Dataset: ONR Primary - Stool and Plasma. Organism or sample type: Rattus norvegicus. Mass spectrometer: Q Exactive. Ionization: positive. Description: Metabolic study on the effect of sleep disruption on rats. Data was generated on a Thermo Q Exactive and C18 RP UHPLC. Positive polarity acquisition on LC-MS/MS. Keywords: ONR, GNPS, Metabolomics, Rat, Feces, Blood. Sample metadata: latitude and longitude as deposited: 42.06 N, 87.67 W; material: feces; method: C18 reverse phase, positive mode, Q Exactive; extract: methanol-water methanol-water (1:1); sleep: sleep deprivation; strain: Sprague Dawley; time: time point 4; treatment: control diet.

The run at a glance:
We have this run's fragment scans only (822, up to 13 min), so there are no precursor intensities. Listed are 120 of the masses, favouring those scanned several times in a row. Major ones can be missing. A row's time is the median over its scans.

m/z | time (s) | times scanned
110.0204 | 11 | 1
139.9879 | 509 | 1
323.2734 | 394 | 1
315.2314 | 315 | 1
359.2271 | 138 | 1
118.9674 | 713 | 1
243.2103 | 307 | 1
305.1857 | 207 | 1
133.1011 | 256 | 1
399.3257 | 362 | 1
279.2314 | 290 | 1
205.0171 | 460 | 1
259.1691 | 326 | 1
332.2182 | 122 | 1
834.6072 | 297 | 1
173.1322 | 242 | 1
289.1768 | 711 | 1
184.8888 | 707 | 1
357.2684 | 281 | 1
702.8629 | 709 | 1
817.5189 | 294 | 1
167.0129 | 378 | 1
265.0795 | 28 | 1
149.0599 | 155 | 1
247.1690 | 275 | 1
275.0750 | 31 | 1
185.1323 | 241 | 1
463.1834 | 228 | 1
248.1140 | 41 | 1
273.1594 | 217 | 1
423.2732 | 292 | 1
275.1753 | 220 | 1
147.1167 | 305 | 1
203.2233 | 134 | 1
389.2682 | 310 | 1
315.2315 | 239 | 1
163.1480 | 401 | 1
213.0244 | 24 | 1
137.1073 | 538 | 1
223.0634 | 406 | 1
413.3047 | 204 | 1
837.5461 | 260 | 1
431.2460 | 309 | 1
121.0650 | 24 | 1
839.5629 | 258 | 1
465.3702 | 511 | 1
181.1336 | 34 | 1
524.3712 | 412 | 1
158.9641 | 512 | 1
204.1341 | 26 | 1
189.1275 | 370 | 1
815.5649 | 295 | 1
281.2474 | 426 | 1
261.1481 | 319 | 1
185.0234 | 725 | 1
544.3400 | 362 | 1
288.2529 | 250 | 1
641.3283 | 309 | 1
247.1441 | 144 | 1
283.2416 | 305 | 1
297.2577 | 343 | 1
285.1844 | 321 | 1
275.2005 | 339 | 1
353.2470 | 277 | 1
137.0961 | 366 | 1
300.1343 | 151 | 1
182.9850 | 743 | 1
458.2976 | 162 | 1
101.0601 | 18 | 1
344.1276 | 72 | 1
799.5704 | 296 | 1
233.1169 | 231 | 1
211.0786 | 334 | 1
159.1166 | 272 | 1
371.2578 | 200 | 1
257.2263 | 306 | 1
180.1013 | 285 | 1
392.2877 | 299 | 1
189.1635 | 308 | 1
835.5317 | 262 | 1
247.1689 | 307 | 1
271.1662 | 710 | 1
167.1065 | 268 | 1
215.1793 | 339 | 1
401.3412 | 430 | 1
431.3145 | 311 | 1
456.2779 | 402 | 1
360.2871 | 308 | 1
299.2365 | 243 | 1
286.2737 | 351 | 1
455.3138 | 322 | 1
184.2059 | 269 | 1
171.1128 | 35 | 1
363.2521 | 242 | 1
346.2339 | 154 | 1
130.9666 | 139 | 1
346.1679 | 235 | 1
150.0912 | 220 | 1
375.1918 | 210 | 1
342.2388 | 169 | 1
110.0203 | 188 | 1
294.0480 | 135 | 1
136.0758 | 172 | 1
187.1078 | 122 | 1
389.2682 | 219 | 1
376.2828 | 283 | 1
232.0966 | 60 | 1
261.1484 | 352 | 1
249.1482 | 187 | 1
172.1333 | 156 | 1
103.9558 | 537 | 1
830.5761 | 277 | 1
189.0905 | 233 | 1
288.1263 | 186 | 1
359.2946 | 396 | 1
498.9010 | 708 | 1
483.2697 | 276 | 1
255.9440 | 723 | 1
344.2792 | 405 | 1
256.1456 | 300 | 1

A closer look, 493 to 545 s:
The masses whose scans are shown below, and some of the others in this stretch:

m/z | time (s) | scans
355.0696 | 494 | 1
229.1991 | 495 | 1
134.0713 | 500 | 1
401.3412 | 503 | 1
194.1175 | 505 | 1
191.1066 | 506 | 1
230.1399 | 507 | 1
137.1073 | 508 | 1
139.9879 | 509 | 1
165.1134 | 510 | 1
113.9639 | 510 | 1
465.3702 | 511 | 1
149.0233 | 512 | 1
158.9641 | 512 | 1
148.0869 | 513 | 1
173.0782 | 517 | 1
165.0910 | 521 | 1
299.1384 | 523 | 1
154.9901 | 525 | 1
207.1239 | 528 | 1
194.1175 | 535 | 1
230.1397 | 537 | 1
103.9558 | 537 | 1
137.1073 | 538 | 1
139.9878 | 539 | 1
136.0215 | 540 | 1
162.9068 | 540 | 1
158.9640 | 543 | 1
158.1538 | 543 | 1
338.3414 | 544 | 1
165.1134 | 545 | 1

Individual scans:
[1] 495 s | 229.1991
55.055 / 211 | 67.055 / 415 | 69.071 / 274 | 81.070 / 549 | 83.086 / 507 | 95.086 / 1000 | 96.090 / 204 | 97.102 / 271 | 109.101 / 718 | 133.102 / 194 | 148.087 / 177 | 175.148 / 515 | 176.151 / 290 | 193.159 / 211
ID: Small ions: 97.102 C7H13+, 83.086 C6H11+, 69.071 C5H9+. Tentative formulas, best first: C14H29S+ 0.21.

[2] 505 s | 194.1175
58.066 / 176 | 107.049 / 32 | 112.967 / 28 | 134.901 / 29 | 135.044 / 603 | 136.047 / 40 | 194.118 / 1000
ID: [M]+ of C11H16NO2; best candidate, uncertain: (4-carboxyphenyl)methyl-trimethylazanium, C[N+](C)(C)Cc1ccc(C(=O)O)cc1. Confidence 0.57.
Peak formulas, by exact mass: 194.118: precursor | 135.044: C8H7O2+ | 107.049: C7H7O+ | 58.066: C3H8N+
Structure candidates for C11H16NO2 [M]+, most likely first: (4-carboxyphenyl)methyl-trimethylazanium, C[N+](C)(C)Cc1ccc(C(=O)O)cc1: 0.57 | (3-carboxyphenyl)methyl-trimethylazanium, C[N+](C)(C)Cc1cccc(C(=O)O)c1: 0.06 | not listed: 0.37

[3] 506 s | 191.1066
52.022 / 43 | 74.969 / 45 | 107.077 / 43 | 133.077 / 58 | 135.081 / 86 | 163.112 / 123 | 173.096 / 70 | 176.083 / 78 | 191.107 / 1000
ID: Likely formula C12H14O2 ([M+H]+, ion C12H15O2+). Confidence 0.85.
Peak formulas, by exact mass: 191.107: precursor | 176.083: C11H12O2+• | 173.096: C12H13O+ | 163.112: C11H15O+ | 135.081: C9H11O+

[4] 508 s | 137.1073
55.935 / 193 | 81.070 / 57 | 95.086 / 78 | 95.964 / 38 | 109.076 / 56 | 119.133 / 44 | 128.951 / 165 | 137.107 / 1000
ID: Tentative composition C8H13N2+.

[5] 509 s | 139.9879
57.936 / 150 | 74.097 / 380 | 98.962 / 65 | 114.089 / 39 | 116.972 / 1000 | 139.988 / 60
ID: Likely inorganic or metal-containing ion. This scan alone may not settle the call. Confidence 0.78.

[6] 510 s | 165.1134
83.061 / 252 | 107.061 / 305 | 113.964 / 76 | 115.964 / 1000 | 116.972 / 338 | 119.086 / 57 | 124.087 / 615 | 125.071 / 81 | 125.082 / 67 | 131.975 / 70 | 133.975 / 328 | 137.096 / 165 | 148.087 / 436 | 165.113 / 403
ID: Tentative composition C8H13N4+.

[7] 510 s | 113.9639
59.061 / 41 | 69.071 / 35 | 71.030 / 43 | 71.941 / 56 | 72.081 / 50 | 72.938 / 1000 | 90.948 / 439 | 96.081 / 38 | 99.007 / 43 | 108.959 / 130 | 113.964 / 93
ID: Probably not a sample metabolite as such: iron adduct ion, FeC2H4NO+. Confidence 0.97.

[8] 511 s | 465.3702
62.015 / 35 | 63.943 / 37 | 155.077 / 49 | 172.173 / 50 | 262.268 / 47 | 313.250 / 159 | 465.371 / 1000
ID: Likely formula C30H50O2 ([M+Na]+, ion C30H50NaO2+). Confidence 0.70.
Peak formulas, by exact mass: 465.371: precursor | 313.250: C20H34NaO+

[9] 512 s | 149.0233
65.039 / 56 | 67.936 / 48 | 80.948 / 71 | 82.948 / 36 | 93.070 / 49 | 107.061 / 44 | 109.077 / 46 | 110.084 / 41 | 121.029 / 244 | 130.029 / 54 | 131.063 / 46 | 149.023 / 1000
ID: The ion is C8H5O3+.

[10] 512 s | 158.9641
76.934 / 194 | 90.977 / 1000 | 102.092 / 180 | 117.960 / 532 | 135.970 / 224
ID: Likely salt cluster ion. Confidence 0.80.

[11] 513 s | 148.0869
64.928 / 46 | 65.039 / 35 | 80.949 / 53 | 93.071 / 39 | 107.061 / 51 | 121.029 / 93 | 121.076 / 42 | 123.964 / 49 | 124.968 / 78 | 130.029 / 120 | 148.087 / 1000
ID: Tentative composition C8H10N3+.

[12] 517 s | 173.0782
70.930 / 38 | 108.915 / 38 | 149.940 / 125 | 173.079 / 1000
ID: Likely inorganic or metal-containing ion. This scan alone may not settle the call. Confidence 0.78.

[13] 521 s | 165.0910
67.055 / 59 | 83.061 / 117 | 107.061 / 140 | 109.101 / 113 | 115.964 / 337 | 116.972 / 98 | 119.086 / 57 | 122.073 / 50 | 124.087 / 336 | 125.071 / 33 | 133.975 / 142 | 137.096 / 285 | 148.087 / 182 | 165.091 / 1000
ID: Tentative composition C10H13O2+.

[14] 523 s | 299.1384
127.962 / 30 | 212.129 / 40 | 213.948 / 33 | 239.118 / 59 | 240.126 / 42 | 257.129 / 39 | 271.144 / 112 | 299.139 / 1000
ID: Tentative composition C17H19N2O3+. This scan alone may not settle the call. Confidence 0.88.
Peak formulas, by exact mass: 299.139: precursor | 271.144: C16H19N2O2+ | 257.129: C15H17N2O2+ | 240.126: C15H16N2O+• | 239.118: C15H15N2O+

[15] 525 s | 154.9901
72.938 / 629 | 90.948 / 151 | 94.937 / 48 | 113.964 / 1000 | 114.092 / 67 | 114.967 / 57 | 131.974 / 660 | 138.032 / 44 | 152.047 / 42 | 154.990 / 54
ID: Likely inorganic or metal-containing ion. Confidence 0.80.

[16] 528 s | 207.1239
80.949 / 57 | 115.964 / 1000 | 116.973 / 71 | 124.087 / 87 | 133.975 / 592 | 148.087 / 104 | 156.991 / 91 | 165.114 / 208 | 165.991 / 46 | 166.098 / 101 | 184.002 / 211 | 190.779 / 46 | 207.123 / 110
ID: The ion is C10H15N4O+. This scan alone may not settle the call. Much of the strong signal is not assigned to this ion.

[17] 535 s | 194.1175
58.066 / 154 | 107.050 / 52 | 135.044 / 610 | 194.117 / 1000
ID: [M]+ of C11H16NO2; best candidate, uncertain: (4-carboxyphenyl)methyl-trimethylazanium, C[N+](C)(C)Cc1ccc(C(=O)O)cc1. Confidence 0.58.
Peak formulas, by exact mass: 194.117: precursor | 135.044: C8H7O2+ | 107.050: C7H7O+ | 58.066: C3H8N+
Structure candidates for C11H16NO2 [M]+, most likely first: (4-carboxyphenyl)methyl-trimethylazanium, C[N+](C)(C)Cc1ccc(C(=O)O)cc1: 0.58 | (3-carboxyphenyl)methyl-trimethylazanium, C[N+](C)(C)Cc1cccc(C(=O)O)c1: 0.06 | not listed: 0.36

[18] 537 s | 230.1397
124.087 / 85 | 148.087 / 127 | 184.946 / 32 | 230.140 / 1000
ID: Tentative composition C12H16N5+. Confidence 0.83.
Peak formulas, by exact mass: 230.140: precursor | 148.087: C8H10N3+ | 124.087: C6H10N3+

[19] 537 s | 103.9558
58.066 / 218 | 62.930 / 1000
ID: Likely inorganic or metal-containing ion. This scan alone may not settle the call. Confidence 0.78.

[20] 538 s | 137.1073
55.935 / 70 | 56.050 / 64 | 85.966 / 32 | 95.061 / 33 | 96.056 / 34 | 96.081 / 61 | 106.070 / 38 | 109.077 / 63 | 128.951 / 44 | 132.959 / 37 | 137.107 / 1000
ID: Tentative composition C8H13N2+.

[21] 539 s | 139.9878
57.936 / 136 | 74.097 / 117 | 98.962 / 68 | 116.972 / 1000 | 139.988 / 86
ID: Probably not a sample metabolite as such: nickel adduct ion, NiC4H6N2+. Confidence 0.60.

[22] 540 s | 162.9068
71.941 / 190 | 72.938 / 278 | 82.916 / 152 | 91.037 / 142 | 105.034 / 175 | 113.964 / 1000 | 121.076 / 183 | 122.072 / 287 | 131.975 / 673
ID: Likely inorganic or metal-containing ion. Confidence 0.80.

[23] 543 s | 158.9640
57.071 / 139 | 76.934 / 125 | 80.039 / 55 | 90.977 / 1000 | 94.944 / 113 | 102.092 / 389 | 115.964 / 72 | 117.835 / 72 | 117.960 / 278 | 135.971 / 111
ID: Likely salt cluster ion. This scan alone may not settle the call. Confidence 0.78.

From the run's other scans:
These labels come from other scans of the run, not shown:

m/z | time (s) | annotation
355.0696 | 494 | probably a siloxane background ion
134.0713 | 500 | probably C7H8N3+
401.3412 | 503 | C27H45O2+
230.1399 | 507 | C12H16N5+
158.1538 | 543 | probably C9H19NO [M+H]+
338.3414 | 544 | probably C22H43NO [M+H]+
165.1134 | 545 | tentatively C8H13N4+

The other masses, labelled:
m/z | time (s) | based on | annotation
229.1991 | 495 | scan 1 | unknown
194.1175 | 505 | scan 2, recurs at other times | tentatively (4-carboxyphenyl)methyl-trimethylazanium, C11H16NO2 [M]+, usually a lab contaminant (perhaps background, or a peak's tail)
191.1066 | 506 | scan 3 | probably C12H14O2 [M+H]+
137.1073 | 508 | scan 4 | tentatively C8H13N2+
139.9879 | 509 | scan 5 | probably an inorganic or metal-containing ion
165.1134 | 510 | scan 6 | tentatively C8H13N4+
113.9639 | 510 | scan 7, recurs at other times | probably an iron adduct ion (perhaps background, or a peak's tail)
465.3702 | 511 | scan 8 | probably C30H50O2 [M+Na]+
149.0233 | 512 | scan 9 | probably C8H5O3+
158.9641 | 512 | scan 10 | probably a salt cluster ion
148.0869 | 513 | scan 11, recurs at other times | tentatively C8H10N3+ (perhaps background, or a peak's tail)
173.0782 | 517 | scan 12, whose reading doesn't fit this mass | unknown
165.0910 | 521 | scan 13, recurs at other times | tentatively C10H13O2+ (perhaps background, or a peak's tail)
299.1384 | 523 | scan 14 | tentatively C17H19N2O3+
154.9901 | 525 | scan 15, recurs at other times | probably an inorganic or metal-containing ion (perhaps background, or a peak's tail)
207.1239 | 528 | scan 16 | probably C10H15N4O+ (the spectrum may be mixed)
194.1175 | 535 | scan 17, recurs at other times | tentatively (4-carboxyphenyl)methyl-trimethylazanium, C11H16NO2 [M]+, usually a lab contaminant (perhaps background, or a peak's tail)
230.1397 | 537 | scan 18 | tentatively C12H16N5+
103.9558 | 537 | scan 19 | probably an inorganic or metal-containing ion
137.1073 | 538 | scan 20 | tentatively C8H13N2+
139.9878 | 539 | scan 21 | probably a nickel adduct ion
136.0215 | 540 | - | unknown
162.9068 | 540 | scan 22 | probably an inorganic or metal-containing ion
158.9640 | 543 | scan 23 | probably a salt cluster ion